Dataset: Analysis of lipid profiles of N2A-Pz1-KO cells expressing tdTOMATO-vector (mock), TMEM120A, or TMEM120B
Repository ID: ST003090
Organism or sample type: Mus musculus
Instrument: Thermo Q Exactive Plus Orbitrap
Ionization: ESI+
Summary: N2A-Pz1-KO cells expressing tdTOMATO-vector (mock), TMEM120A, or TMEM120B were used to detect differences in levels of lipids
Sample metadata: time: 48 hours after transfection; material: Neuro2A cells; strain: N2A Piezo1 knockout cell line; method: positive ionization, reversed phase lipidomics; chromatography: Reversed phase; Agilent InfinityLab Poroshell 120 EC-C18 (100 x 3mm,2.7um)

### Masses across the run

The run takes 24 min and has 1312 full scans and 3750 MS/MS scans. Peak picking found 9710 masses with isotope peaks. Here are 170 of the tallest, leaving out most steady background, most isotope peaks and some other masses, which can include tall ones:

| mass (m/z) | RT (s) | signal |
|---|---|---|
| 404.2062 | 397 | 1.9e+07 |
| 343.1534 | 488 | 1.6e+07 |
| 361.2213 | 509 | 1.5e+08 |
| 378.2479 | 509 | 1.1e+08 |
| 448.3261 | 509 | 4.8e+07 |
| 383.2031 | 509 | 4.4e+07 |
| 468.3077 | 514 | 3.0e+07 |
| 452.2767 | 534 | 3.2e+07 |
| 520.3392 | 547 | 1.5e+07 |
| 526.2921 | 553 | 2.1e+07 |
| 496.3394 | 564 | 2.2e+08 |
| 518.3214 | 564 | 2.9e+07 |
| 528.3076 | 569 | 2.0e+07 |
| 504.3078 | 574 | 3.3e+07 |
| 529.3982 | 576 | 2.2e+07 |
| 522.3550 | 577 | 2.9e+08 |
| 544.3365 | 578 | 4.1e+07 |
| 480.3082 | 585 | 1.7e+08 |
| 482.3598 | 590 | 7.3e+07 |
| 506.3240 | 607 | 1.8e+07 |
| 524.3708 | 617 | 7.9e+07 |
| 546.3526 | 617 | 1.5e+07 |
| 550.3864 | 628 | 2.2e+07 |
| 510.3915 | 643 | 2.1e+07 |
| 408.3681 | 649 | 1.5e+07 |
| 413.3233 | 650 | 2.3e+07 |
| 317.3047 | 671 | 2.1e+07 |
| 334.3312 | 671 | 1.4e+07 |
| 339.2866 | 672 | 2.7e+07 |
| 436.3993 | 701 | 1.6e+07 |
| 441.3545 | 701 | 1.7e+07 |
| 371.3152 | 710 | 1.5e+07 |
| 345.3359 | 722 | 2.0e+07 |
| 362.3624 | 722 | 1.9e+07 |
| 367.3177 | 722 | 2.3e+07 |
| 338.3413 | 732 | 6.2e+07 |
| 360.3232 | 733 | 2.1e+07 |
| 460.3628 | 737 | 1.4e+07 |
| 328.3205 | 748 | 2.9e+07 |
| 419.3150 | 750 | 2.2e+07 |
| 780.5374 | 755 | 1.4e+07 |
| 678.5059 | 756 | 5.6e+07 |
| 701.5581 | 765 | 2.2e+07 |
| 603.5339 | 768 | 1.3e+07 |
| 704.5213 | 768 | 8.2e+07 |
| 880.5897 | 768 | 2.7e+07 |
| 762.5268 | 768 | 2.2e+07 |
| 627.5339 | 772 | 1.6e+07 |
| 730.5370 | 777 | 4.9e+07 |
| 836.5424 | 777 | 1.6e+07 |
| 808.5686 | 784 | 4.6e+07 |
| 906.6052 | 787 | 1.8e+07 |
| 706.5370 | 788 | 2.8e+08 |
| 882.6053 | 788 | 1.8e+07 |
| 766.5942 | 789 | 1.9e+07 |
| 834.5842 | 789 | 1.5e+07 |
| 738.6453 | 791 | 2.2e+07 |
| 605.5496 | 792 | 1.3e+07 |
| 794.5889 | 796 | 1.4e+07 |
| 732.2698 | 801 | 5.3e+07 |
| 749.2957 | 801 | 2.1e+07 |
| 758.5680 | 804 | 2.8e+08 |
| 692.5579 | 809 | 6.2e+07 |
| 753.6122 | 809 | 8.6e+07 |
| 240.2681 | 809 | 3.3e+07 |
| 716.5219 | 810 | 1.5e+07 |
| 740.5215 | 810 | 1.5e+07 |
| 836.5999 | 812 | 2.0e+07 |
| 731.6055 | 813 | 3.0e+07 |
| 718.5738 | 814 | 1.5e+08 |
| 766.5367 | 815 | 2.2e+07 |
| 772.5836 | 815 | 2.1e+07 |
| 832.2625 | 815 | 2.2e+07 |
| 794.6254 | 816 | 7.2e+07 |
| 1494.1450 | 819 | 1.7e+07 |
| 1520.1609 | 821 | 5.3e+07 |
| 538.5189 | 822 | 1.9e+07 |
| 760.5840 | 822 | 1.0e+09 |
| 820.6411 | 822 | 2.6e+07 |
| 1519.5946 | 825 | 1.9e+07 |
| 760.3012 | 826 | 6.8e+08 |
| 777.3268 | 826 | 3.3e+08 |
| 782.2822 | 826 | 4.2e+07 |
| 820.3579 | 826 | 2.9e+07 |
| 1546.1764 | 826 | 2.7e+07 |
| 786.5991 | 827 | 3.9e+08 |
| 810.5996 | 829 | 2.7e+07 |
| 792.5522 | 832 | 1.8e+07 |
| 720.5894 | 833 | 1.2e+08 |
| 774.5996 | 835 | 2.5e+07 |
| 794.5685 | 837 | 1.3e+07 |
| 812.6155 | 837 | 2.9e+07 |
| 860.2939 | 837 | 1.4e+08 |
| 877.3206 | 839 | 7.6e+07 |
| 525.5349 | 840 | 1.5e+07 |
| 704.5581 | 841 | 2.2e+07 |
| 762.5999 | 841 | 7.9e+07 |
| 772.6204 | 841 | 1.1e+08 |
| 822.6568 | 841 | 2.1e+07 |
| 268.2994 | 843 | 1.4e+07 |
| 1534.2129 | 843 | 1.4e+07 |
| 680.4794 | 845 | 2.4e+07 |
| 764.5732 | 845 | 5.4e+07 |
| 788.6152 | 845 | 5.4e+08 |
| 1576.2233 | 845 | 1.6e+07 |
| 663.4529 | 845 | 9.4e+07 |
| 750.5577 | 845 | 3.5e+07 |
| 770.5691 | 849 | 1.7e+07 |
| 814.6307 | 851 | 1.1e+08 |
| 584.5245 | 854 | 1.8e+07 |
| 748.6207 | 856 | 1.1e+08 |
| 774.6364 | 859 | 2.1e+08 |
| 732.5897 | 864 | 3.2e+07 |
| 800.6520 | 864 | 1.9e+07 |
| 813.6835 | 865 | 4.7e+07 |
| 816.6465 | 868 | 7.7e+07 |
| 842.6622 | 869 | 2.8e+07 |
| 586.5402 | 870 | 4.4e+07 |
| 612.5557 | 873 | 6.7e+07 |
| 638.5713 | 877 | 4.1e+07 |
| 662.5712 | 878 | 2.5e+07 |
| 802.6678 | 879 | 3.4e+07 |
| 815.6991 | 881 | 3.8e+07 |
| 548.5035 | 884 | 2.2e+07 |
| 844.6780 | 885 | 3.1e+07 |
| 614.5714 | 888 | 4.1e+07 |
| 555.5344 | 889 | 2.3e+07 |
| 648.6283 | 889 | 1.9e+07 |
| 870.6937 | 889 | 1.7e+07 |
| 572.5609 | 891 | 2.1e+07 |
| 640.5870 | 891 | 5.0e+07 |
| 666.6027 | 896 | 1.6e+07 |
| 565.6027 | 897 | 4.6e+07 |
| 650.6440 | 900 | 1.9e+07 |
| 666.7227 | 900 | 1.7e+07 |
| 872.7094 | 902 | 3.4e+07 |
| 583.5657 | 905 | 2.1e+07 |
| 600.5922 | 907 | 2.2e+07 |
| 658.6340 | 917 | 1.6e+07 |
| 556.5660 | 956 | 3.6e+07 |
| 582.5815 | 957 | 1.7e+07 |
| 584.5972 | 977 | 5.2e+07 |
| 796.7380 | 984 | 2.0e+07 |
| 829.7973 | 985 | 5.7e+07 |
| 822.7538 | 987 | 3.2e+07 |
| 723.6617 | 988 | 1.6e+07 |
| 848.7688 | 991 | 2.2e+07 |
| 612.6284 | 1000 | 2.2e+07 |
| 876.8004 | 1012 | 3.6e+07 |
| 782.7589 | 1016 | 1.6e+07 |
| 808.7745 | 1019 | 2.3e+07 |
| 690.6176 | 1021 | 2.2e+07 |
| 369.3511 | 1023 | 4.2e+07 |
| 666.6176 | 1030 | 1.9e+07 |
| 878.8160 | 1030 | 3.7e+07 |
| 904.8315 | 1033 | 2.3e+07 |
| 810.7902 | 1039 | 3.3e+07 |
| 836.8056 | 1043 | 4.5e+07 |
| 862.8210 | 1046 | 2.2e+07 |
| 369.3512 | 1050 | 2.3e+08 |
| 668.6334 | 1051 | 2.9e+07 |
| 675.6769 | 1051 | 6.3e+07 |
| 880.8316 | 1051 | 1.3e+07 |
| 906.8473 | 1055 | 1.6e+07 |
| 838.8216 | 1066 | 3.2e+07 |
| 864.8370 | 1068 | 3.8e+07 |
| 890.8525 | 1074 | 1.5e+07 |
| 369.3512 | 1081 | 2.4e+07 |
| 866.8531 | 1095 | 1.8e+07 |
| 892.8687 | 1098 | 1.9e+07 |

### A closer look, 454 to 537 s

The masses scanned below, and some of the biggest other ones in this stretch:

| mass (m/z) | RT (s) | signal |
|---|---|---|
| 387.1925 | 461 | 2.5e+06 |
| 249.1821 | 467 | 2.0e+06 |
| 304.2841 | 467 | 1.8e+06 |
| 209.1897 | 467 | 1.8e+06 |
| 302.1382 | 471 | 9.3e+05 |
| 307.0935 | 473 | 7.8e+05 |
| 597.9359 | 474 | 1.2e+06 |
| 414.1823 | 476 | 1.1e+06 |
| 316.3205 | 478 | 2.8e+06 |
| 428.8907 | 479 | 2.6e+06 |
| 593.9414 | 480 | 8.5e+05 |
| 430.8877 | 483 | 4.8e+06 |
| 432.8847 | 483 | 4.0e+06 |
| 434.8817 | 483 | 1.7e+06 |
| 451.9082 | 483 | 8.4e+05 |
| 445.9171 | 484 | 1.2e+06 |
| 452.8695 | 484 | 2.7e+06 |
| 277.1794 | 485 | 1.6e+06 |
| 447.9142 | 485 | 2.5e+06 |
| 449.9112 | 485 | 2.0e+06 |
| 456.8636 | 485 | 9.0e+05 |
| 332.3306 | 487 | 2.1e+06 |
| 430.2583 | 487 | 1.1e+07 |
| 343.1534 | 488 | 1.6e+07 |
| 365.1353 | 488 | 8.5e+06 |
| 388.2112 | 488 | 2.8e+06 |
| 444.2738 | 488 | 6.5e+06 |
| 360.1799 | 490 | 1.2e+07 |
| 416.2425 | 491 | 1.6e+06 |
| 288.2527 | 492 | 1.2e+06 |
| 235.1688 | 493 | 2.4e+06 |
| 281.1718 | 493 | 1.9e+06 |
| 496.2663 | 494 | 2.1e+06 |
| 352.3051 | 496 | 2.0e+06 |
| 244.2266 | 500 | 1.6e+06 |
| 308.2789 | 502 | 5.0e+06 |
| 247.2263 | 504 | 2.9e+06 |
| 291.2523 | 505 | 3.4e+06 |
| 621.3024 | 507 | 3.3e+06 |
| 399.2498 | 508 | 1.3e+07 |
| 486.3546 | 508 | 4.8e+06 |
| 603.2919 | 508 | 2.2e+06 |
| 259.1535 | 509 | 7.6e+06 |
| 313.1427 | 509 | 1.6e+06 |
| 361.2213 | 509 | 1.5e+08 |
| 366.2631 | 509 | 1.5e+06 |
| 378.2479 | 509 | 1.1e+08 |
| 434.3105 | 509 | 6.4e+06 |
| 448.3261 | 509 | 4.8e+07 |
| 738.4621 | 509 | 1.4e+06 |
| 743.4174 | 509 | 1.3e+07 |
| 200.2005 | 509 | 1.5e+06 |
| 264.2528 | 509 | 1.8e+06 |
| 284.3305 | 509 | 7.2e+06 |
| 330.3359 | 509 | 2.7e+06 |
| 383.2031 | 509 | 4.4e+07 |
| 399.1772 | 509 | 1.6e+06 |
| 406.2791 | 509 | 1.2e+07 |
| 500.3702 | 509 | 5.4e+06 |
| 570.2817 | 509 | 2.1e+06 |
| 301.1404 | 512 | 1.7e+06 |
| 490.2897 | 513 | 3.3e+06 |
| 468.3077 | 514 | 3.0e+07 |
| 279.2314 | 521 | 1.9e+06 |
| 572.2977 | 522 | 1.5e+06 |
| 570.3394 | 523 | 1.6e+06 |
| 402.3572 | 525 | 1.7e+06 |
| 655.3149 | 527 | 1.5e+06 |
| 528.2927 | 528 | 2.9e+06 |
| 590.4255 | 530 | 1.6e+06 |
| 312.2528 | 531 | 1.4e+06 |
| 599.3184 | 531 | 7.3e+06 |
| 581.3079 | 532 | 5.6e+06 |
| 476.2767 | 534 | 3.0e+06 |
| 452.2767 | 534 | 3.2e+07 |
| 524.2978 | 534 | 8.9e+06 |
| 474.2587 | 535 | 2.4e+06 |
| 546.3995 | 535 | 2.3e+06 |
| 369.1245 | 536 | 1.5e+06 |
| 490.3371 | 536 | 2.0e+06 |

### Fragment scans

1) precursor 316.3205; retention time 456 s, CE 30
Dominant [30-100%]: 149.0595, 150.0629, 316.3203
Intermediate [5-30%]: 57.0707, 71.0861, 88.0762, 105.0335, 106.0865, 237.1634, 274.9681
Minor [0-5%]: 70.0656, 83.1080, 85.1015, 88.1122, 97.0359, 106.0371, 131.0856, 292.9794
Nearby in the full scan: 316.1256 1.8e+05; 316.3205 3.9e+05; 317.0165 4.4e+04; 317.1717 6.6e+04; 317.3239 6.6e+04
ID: The ion is C19H42NO2+.

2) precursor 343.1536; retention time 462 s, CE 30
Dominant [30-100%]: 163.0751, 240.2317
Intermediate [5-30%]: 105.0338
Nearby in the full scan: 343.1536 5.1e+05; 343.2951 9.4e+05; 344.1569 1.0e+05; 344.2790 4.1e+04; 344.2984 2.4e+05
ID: Best ion formula, uncertain: C20H23O5+. Much of the strong signal is not assigned to this ion. The spectrum may be mixed.

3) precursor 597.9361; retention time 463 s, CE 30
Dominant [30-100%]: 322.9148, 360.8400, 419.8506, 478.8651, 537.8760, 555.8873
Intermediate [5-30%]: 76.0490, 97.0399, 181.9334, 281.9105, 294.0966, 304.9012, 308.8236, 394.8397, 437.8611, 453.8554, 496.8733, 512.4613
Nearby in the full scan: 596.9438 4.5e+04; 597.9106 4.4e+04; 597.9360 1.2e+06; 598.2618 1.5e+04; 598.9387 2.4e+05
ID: Likely inorganic or metal-containing ion.

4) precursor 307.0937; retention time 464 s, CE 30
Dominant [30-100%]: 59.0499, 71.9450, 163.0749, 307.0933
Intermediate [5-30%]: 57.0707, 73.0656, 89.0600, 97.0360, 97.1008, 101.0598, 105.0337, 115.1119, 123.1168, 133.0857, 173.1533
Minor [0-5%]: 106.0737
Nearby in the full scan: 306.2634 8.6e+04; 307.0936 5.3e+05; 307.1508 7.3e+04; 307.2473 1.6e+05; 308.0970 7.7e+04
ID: [M+Na]+ of C17H16O4, probably CC(COC(=O)c1ccccc1)OC(=O)c1ccccc1. Likely class: Benzene and substituted derivatives. This ion alone may not settle the call.
Fragment ions: m/z 57.0707 C4H9+; m/z 59.0499 C3H7O+; m/z 73.0656 C4H9O+; m/z 101.0598 C5H9O2+; m/z 105.0337 C7H5O+ benzoyl; m/z 163.0749 C10H11O2+; m/z 307.0933 precursor

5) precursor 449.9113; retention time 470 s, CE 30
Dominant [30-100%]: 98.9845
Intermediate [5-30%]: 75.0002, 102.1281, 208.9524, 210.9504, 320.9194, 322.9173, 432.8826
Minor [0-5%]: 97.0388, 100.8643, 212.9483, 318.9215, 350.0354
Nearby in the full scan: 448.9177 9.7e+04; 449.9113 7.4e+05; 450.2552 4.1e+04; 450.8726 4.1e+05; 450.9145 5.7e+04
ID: Likely inorganic or metal-containing ion.

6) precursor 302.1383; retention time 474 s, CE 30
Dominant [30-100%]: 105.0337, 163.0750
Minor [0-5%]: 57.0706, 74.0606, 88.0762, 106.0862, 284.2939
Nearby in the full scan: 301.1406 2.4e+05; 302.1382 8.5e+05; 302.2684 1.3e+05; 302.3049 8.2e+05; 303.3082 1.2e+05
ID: Appears at about the same time as scan 4, and together they fit one molecule, C17H16O4, as [M+Na]+ there and [M+NH4]+ here. [M+NH4]+ of C17H16O4, probably CC(COC(=O)c1ccccc1)OC(=O)c1ccccc1. Likely class: Benzene and substituted derivatives. The spectrum may be mixed.
Fragment ions: m/z 105.0337 C7H5O+ benzoyl; m/z 163.0750 C10H11O2+
Possible structures for C17H16O4 [M+NH4]+ (probability): CC(COC(=O)c1ccccc1)OC(=O)c1ccccc1 0.79; other 0.21

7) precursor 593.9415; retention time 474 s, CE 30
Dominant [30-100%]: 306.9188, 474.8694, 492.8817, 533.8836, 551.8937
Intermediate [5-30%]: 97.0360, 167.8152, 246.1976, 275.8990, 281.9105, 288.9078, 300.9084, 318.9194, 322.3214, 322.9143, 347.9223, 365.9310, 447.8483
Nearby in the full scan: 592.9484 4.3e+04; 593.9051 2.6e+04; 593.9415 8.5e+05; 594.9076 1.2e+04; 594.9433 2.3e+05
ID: Likely inorganic or metal-containing ion.

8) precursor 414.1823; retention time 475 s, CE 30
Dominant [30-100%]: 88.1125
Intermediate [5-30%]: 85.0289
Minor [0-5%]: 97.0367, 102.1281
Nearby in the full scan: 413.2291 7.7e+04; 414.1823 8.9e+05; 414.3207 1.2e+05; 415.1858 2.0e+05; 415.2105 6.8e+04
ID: By mass alone: 88.1125 C5H14N+, 85.0289 C4H5O2+. Formula candidates: C23H29NO4P+ 0.45; C22H25FN3O4+ 0.17.

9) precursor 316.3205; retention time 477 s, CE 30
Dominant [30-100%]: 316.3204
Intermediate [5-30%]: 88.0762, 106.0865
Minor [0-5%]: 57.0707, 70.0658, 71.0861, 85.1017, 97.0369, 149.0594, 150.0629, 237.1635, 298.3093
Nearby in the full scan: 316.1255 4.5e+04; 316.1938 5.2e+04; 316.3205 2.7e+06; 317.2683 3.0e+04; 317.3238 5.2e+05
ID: The ion is C19H42NO2+.
Fragment ions: m/z 57.0707 C4H9+; m/z 71.0861 C5H11+; m/z 85.1017 C6H13+; m/z 316.3204 precursor

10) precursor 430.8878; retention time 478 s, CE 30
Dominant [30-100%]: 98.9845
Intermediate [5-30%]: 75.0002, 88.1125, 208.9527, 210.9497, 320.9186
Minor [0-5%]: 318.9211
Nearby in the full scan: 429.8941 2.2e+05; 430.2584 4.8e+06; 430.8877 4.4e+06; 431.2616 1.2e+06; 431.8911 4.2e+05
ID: [M+H]+ of C9H15Cl6O4P; best candidate, uncertain: Tris(1,3-dichloro-2-propyl) phosphate, O=P(OC(CCl)CCl)(OC(CCl)CCl)OC(CCl)CCl. Likely class: Organic phosphoric acids and derivatives. The selected precursor is its M+2 isotope peak.

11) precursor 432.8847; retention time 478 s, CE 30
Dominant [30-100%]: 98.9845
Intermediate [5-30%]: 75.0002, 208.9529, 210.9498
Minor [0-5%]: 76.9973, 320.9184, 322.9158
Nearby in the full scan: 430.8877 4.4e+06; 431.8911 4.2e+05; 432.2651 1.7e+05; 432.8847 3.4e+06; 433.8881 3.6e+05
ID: Likely inorganic or metal-containing ion.

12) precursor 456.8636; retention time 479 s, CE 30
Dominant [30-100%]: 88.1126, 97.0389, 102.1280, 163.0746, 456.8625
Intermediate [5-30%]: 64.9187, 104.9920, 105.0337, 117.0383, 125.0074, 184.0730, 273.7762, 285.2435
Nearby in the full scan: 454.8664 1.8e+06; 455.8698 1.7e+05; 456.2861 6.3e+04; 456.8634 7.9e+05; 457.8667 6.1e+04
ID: By mass alone: 102.1280 C6H16N+, 88.1126 C5H14N+.

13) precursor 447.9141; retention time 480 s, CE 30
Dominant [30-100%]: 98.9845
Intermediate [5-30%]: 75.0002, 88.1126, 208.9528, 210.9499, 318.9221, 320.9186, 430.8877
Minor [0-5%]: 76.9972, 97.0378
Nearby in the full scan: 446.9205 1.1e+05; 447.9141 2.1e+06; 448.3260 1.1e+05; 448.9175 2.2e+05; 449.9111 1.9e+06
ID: Likely inorganic or metal-containing ion.

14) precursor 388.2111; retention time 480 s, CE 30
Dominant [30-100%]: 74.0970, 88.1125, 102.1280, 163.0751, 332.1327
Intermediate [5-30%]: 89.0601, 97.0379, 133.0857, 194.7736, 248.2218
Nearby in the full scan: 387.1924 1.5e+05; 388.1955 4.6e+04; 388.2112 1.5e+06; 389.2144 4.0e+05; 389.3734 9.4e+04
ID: Best ion formula, uncertain: C22H30NO5+. This spectrum alone may not be enough to confirm it.
Fragment ions: m/z 163.0751 C10H11O2+

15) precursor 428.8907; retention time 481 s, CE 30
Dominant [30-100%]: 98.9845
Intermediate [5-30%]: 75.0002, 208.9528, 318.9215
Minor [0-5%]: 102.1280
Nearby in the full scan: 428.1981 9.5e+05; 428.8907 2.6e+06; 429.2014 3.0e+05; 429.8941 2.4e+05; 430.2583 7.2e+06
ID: [M+H]+ of C9H15Cl6O4P, probably Tris(1,3-dichloro-2-propyl) phosphate, O=P(OC(CCl)CCl)(OC(CCl)CCl)OC(CCl)CCl.

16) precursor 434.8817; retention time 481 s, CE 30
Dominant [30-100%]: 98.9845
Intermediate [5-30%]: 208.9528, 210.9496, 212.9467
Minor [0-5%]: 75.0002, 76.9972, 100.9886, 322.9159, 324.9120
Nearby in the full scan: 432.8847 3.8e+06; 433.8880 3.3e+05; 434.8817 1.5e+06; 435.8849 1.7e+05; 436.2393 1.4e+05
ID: Likely inorganic or metal-containing ion.

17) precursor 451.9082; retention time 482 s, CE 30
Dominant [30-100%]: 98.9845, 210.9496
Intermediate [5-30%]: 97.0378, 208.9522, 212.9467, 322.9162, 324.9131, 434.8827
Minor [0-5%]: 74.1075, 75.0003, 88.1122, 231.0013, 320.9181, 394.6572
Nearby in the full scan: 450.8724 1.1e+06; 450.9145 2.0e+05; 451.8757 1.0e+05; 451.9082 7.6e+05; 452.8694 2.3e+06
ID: Likely inorganic or metal-containing ion.

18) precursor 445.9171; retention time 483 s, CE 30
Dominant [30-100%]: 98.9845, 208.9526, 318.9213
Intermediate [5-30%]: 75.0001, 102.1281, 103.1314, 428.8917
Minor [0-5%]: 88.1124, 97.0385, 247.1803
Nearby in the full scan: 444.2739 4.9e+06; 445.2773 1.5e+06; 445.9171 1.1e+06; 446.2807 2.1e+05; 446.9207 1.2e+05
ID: Appears at about the same time as scan 15, and together they fit one molecule, C9H15Cl6O4P, as [M+H]+ there and [M+NH4]+ here. That would make the ion C9H19Cl6NO4P+.
Fragment ions: m/z 428.8917 C9H16Cl6O4P+

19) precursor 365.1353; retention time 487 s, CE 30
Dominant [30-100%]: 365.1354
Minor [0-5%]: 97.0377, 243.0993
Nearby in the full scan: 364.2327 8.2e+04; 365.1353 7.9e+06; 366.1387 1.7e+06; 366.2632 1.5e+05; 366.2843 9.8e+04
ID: This mass peaks at the same time as that of scan 2, and the two masses fit one molecule, C20H22O5, as [M+H]+ there and [M+Na]+ here. The ion is then C20H22NaO5+.
Fragment ions: m/z 243.0993 C13H16NaO3+; m/z 365.1354 precursor

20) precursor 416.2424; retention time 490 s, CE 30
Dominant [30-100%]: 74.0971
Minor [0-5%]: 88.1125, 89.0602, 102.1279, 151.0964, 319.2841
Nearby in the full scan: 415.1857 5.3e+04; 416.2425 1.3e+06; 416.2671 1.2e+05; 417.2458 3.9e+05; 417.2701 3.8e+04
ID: Level 4: C24H34NO5+.
Fragment ions: m/z 74.0971 C4H12N+

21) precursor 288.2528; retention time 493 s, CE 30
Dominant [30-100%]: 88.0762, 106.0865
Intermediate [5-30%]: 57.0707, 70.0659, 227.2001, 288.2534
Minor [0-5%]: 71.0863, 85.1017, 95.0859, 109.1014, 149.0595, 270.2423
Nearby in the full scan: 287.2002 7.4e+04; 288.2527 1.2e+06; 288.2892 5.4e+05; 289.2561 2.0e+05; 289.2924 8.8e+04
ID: Lauryl diethanolamide, C16H33NO3, [M+H]+, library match (level 2). SMILES C(CO)N(CCO)C(=O)CCCCCCCCCCC Chain, branch and double-bond positions are not determined. Compound class: Lipids and lipid-like molecules > Fatty Acyls.
Fragment ions: m/z 57.0707 C4H9+; m/z 70.0659 C4H8N+; m/z 71.0863 C5H11+; m/z 85.1017 C6H13+; m/z 88.0762 C4H10NO+; m/z 95.0859 C7H11+; m/z 106.0865 C4H12NO2+; m/z 109.1014 C8H13+; m/z 288.2534 precursor

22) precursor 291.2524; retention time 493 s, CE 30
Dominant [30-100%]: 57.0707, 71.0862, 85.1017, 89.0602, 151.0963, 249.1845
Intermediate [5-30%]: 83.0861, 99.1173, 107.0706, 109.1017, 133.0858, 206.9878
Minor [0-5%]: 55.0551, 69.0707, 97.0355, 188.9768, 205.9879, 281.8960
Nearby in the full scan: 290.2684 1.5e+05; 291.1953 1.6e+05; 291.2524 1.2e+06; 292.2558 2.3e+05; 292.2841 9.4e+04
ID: Likely 2-[2-(2-decoxyethoxy)ethoxy]ethanol, CCCCCCCCCCOCCOCCOCCO or a close isomer (C16H34O4, [M+H]+). Likely class: Organooxygen compounds.
Fragment ions: m/z 57.0707 C4H9+; m/z 71.0862 C5H11+; m/z 83.0861 C6H11+; m/z 85.1017 C6H13+; m/z 99.1173 C7H15+; m/z 107.0706 C4H11O3+; m/z 109.1017 C8H13+; m/z 151.0963 C6H15O4+

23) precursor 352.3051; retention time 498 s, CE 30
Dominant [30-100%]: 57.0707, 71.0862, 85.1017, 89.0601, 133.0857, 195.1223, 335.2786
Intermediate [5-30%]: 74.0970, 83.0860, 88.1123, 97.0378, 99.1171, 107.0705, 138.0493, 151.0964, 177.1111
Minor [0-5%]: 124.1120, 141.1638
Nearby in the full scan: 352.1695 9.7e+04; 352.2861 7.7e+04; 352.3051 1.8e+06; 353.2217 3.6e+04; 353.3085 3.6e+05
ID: Ion C18H42NO5+, likely [M+NH4]+ of C18H38O5; structure open. Likely class: Organooxygen compounds.
Fragment ions: m/z 57.0707 C4H9+; m/z 71.0862 C5H11+; m/z 83.0860 C6H11+; m/z 85.1017 C6H13+; m/z 99.1171 C7H15+; m/z 107.0705 C4H11O3+; m/z 141.1638 C10H21+; m/z 151.0964 C6H15O4+; m/z 195.1223 C8H19O5+
Possible structures for C18H38O5 [M+NH4]+ (probability): 2-[2-[2-(2-decoxyethoxy)ethoxy]ethoxy]ethanol, CCCCCCCCCCOCCOCCOCCOCCO 0.37; 2-[2-[2-[2-(8-methylnonoxy)ethoxy]ethoxy]ethoxy]ethanol, CC(C)CCCCCCCOCCOCCOCCOCCO 0.05; other 0.58

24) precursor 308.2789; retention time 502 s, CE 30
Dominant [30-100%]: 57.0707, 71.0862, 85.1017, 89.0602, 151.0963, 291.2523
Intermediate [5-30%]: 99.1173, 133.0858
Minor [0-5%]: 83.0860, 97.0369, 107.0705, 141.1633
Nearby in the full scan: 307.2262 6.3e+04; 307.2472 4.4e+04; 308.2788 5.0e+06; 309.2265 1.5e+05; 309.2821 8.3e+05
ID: Appears at about the same time as scan 22, and together they fit one molecule, C16H34O4, as [M+H]+ there and [M+NH4]+ here. So this ion is probably C16H38NO4+.
Fragment ions: m/z 57.0707 C4H9+; m/z 71.0862 C5H11+; m/z 83.0860 C6H11+; m/z 85.1017 C6H13+; m/z 99.1173 C7H15+; m/z 151.0963 C6H15O4+
Possible structures for C16H34O4 [M+NH4]+ (probability): 2-[2-(2-decoxyethoxy)ethoxy]ethanol, CCCCCCCCCCOCCOCCOCCO 0.49; 2-[2-[2-(8-methylnonoxy)ethoxy]ethoxy]ethanol, CC(C)CCCCCCCOCCOCCOCCO 0.14; 2-[2-[2-(3-methylnonoxy)ethoxy]ethoxy]ethanol, CCCCCCC(C)CCOCCOCCOCCO 0.06; 2-[2-[2-(7-methylnonoxy)ethoxy]ethoxy]ethanol, CCC(C)CCCCCCOCCOCCOCCO 0.04; other 0.27

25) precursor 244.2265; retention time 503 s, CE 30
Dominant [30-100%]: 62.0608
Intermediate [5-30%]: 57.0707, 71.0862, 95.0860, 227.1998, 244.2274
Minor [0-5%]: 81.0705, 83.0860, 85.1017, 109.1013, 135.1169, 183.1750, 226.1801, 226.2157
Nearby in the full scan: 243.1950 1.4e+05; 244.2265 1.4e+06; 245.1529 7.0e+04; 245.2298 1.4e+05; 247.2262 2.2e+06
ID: [M+H]+ of C14H29NO2: N-lauroylethanolamine, CCCCCCCCCCCC(=O)NCCO, or an isomer much like it. Likely class: Organonitrogen compounds.
Fragment ions: m/z 57.0707 C4H9+; m/z 62.0608 C2H8NO+; m/z 71.0862 C5H11+; m/z 95.0860 C7H11+; m/z 244.2274 precursor

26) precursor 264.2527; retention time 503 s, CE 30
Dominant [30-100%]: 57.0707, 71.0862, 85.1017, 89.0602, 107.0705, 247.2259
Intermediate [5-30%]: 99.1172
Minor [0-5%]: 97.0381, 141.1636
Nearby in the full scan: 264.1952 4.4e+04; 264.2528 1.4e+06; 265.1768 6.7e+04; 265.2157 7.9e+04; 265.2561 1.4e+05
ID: Ion C14H34NO3+, likely [M+NH4]+ of C14H30O3; structure open.
Fragment ions: m/z 57.0707 C4H9+; m/z 71.0862 C5H11+; m/z 85.1017 C6H13+; m/z 99.1172 C7H15+; m/z 107.0705 C4H11O3+; m/z 141.1636 C10H21+
Possible structures for C14H30O3 [M+NH4]+ (probability): 2-(2-decoxyethoxy)ethanol, CCCCCCCCCCOCCOCCO 0.24; 2-[2-(8-methylnonoxy)ethoxy]ethanol, CC(C)CCCCCCCOCCOCCO 0.08; 2-[2-(7-methylnonoxy)ethoxy]ethanol, CCC(C)CCCCCCOCCOCCO 0.04; other 0.64

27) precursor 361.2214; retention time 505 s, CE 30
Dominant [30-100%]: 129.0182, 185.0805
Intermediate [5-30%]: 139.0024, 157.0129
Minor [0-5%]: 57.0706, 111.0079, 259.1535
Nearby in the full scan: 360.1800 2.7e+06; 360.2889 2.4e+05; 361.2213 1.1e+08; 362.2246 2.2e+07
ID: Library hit: Tributyl citrate; C18H32O7; [M+H]+; CCCCOC(=O)CC(O)(CC(=O)OCCCC)C(=O)OCCCC. (Organic acids and derivatives / Carboxylic acids and derivatives).
Fragment ions: m/z 57.0706 C4H9+ (*CCCC); m/z 111.0079 C5H3O3+; m/z 129.0182 C5H5O4+; m/z 157.0129 C6H5O5+; m/z 185.0805 C9H13O4+

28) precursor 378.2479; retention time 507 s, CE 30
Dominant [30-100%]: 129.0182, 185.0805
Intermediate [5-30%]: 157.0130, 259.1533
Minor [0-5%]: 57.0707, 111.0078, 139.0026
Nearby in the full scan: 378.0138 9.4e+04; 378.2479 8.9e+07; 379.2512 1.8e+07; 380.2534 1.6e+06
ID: Comes out with scan 27, and the two masses fit one molecule, C18H32O7, as [M+H]+ there and [M+NH4]+ here. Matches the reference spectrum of Tributyl citrate. Formula C18H32O7, ion [M+NH4]+, structure C(C(=O)OCCCC)C(O)(CC(=O)OCCCC)C(=O)OCCCC. (Organic acids and derivatives > Carboxylic acids and derivatives).
Fragment ions: m/z 57.0707 C4H9+ (*CCCC); m/z 111.0078 C5H3O3+; m/z 129.0182 C5H5O4+; m/z 157.0130 C6H5O5+; m/z 185.0805 C9H13O4+

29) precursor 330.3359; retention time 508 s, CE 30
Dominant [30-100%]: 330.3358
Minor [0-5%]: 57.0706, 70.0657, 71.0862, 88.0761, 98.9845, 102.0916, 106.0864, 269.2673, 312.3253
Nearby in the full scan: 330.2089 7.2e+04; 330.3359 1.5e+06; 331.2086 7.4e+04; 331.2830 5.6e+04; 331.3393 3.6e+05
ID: The ion is C20H44NO2+.
Fragment ions: m/z 57.0706 C4H9+; m/z 71.0862 C5H11+; m/z 330.3358 precursor

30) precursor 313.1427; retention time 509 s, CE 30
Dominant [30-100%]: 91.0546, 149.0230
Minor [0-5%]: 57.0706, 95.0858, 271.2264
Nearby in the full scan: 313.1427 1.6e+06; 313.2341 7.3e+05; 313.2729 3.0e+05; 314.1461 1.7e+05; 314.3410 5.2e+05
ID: [M+H]+ of C19H20O4: Benzyl butyl phthalate, CCCCOC(=O)c1ccccc1C(=O)OCc1ccccc1, or an isomer much like it. Likely class: Benzene and substituted derivatives.
Fragment ions: m/z 91.0546 C7H7+; m/z 149.0230 C8H5O3+

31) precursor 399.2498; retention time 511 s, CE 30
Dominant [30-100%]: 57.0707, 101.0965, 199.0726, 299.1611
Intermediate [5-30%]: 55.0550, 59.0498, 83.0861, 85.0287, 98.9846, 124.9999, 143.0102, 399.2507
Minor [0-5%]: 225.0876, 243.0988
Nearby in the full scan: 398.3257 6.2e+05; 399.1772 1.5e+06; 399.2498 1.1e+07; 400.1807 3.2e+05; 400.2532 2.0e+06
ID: [M+H]+ of C18H39O7P: Tri(butoxyethyl)phosphate, CCCCOCCOP(=O)(OCCOCCCC)OCCOCCCC. Likely class: Organic phosphoric acids and derivatives.
Fragment ions: m/z 55.0550 C4H7+; m/z 57.0707 C4H9+ (*CCCC); m/z 59.0498 C3H7O+; m/z 83.0861 C6H11+; m/z 85.0287 C4H5O2+; m/z 98.9846 H4O4P+; m/z 101.0965 C6H13O+ (*CCOCCCC); m/z 124.9999 C2H6O4P+; m/z 143.0102 C2H8O5P+; m/z 199.0726 C6H16O5P+; m/z 399.2507 precursor
Possible structures for C18H39O7P [M+H]+ (probability): Tri(butoxyethyl)phosphate, CCCCOCCOP(=O)(OCCOCCCC)OCCOCCCC 0.97; other 0.03

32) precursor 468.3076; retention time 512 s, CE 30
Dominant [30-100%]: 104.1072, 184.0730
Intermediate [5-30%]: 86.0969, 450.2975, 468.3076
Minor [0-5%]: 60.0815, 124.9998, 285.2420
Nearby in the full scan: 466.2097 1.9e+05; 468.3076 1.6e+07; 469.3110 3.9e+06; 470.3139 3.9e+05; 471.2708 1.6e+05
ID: LPC 14:0, C22H46NO7P, [M+H]+; lysophosphatidylcholine by its class-specific fragments.
Fragment ions: m/z 86.0969 C5H12N+; m/z 104.1072 C5H14NO+; m/z 184.0730 C5H15NO4P+; m/z 468.3076 precursor

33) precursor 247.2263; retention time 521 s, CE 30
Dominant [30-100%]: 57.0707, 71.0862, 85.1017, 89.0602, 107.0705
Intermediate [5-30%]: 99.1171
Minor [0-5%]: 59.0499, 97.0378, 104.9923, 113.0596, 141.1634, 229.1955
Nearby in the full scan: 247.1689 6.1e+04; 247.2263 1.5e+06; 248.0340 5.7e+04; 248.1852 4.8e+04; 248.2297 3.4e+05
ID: This mass peaks at the same time as that of scan 26, and the two masses fit one molecule, C14H30O3, as [M+NH4]+ there and [M+H]+ here. Tentatively 2-(2-decoxyethoxy)ethanol, CCCCCCCCCCOCCOCCO or a related isomer (C14H30O3, [M+H]+). Likely class: Organooxygen compounds.
Fragment ions: m/z 57.0707 C4H9+; m/z 71.0862 C5H11+; m/z 85.1017 C6H13+; m/z 99.1171 C7H15+; m/z 107.0705 C4H11O3+

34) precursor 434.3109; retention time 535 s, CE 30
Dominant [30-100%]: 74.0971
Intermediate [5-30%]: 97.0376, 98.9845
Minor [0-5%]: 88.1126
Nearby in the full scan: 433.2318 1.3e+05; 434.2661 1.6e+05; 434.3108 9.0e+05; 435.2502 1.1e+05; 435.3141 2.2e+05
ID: By mass alone: 74.0971 C4H12N+. Formula candidates: C22H44NO7+ 0.88.

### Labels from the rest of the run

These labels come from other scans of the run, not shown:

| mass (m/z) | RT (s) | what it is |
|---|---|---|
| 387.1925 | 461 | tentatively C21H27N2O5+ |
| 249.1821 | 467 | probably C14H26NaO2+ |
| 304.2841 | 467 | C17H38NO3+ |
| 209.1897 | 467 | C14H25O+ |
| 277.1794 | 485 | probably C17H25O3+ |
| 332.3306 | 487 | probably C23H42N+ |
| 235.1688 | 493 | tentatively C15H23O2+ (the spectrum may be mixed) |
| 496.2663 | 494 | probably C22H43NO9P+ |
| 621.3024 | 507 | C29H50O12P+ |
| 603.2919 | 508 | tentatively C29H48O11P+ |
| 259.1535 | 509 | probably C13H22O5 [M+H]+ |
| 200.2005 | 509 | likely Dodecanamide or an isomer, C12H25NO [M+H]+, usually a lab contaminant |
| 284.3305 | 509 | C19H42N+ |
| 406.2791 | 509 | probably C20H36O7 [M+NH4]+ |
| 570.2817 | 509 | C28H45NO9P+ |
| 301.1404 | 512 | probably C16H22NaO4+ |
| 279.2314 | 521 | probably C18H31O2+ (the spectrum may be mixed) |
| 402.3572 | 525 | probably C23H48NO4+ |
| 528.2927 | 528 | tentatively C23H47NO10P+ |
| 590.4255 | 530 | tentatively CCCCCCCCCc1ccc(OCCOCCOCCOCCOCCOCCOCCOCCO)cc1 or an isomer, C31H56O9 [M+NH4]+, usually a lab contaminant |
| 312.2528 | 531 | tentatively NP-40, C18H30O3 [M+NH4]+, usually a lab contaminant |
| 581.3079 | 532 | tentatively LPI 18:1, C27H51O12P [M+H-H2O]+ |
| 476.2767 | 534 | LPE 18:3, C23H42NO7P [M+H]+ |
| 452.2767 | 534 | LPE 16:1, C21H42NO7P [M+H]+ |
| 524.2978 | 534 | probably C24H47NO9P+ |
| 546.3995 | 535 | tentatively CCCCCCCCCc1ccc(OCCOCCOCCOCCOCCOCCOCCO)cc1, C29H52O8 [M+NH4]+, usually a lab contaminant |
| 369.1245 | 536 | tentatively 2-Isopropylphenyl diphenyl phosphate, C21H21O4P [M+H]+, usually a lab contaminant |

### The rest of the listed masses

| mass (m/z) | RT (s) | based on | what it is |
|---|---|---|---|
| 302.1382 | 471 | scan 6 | likely CC(COC(=O)c1ccccc1)OC(=O)c1ccccc1, C17H16O4 [M+NH4]+ (the spectrum may be mixed), usually a lab contaminant |
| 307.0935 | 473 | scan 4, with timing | probably [M+Na]+ of the molecule that gives 302.1382 (likely CC(COC(=O)c1ccccc1)OC(=O)c1ccccc1), usually a lab contaminant |
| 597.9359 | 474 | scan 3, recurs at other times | probably an inorganic or metal-containing ion (perhaps background, or a peak's tail) |
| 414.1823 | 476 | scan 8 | no label |
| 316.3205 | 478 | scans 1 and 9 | probably C19H42NO2+ |
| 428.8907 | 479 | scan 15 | likely Tris(1,3-dichloro-2-propyl) phosphate, C9H15Cl6O4P [M+H]+, usually a lab contaminant |
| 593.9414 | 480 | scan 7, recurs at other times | probably an inorganic or metal-containing ion (perhaps background, or a peak's tail) |
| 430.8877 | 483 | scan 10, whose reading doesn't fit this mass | no label |
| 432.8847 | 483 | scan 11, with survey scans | probably an isotope peak of 430.8877 |
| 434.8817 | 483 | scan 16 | probably an inorganic or metal-containing ion |
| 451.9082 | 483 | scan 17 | probably an inorganic or metal-containing ion |
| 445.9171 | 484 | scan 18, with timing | probably [M+NH4]+ of the molecule that gives 428.8907 (likely Tris(1,3-dichloro-2-propyl) phosphate), usually a lab contaminant |
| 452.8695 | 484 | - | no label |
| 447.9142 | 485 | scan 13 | probably an inorganic or metal-containing ion |
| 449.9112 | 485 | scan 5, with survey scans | probably an isotope peak of 447.9142 |
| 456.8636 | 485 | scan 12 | no label |
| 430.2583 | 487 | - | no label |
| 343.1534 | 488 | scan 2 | tentatively C20H23O5+ (the spectrum may be mixed), which with 365.1353 and 360.1799 fits [M+H]+ of C20H22O5 |
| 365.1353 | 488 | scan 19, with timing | probably [M+Na]+ of the molecule that gives 343.1534 (tentatively C20H22O5) |
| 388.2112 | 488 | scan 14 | tentatively C22H30NO5+ |
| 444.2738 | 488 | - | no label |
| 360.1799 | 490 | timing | probably [M+NH4]+ of the molecule that gives 343.1534 (tentatively C20H22O5) |
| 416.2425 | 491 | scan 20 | C24H34NO5+ |
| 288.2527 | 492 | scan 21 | putatively Lauryl diethanolamide or an isomer, C16H33NO3 [M+H]+, usually a lab contaminant |
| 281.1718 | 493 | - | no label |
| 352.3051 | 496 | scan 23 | probably C18H38O5 [M+NH4]+ |
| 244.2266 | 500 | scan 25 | N-lauroylethanolamine or an isomer, C14H29NO2 [M+H]+ |
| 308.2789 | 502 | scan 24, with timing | probably [M+NH4]+ of the molecule that gives 291.2523 (likely 2-[2-(2-decoxyethoxy)ethoxy]ethanol or an isomer), usually a lab contaminant |
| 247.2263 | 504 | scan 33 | tentatively 2-(2-decoxyethoxy)ethanol or an isomer, C14H30O3 [M+H]+, usually a lab contaminant |
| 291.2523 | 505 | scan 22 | likely 2-[2-(2-decoxyethoxy)ethoxy]ethanol or an isomer, C16H34O4 [M+H]+, usually a lab contaminant |
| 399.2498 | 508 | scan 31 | Tri(butoxyethyl)phosphate, C18H39O7P [M+H]+, usually a lab contaminant |
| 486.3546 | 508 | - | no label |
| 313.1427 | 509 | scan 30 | Benzyl butyl phthalate or an isomer, C19H20O4 [M+H]+, usually a lab contaminant |
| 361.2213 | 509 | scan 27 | putatively Tributyl citrate, C18H32O7 [M+H]+, usually a lab contaminant |
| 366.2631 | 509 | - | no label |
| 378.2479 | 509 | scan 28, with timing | probably [M+NH4]+ of the molecule that gives 361.2213 (putatively Tributyl citrate), usually a lab contaminant |
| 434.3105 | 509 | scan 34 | no label |
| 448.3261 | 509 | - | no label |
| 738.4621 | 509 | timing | probably [2M+NH4]+ of the molecule that gives 361.2213 (putatively Tributyl citrate), usually a lab contaminant |
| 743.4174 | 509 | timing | probably [2M+Na]+ of the molecule that gives 361.2213 (putatively Tributyl citrate), usually a lab contaminant |
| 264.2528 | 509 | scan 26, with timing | probably [M+NH4]+ of the molecule that gives 247.2263 (tentatively 2-(2-decoxyethoxy)ethanol or an isomer), usually a lab contaminant |
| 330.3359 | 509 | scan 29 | C20H44NO2+ |
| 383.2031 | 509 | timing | probably [M+Na]+ of the molecule that gives 361.2213 (putatively Tributyl citrate), usually a lab contaminant |
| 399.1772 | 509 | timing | probably [M+K]+ of the molecule that gives 361.2213 (putatively Tributyl citrate), usually a lab contaminant |
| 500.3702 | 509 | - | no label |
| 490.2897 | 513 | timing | probably [M+Na]+ of the molecule that gives 468.3077 (LPC 14:0) |
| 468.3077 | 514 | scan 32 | LPC 14:0, C22H46NO7P [M+H]+ |
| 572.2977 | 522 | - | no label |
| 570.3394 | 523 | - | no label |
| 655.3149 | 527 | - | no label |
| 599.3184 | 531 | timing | probably [M+H]+ of the molecule that gives 581.3079 (tentatively LPI 18:1) |
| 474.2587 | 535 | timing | probably [M+Na]+ of the molecule that gives 452.2767 (LPE 16:1) |
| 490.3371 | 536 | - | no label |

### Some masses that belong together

- At 471 s, 2 masses probably come from one molecule, likely CC(COC(=O)c1ccccc1)OC(=O)c1ccccc1 (C17H16O4), usually a lab contaminant: 302.1382 [M+NH4]+ and 307.0935 [M+Na]+.
- At 479 s, 2 masses probably come from one molecule, likely Tris(1,3-dichloro-2-propyl) phosphate (C9H15Cl6O4P), usually a lab contaminant: 428.8907 [M+H]+ and 445.9171 [M+NH4]+.
- At 488 s, 3 masses probably come from one molecule, C20H22O5: 343.1534 [M+H]+, 365.1353 [M+Na]+ and 360.1799 [M+NH4]+.
- At 504 s, 2 masses probably come from one molecule, tentatively 2-(2-decoxyethoxy)ethanol or an isomer (C14H30O3), usually a lab contaminant: 247.2263 [M+H]+ and 264.2528 [M+NH4]+.
- At 505 s, 2 masses probably come from one molecule, likely 2-[2-(2-decoxyethoxy)ethoxy]ethanol or an isomer (C16H34O4), usually a lab contaminant: 291.2523 [M+H]+ and 308.2789 [M+NH4]+.
- At 509 s, 6 masses probably come from one molecule, putatively Tributyl citrate (C18H32O7), usually a lab contaminant: 361.2213 [M+H]+, 383.2031 [M+Na]+, 378.2479 [M+NH4]+, 399.1772 [M+K]+, 743.4174 [2M+Na]+ and 738.4621 [2M+NH4]+.
- At 514 s, 2 masses probably come from one molecule, LPC 14:0 (C22H46NO7P): 468.3077 [M+H]+ and 490.2897 [M+Na]+.
- At 532 s, 2 masses probably come from one molecule, tentatively LPI 18:1 (C27H51O12P): 581.3079 [M+H-H2O]+ and 599.3184 [M+H]+.
- At 534 s, 2 masses probably come from one molecule, LPE 16:1 (C21H42NO7P): 452.2767 [M+H]+ and 474.2587 [M+Na]+.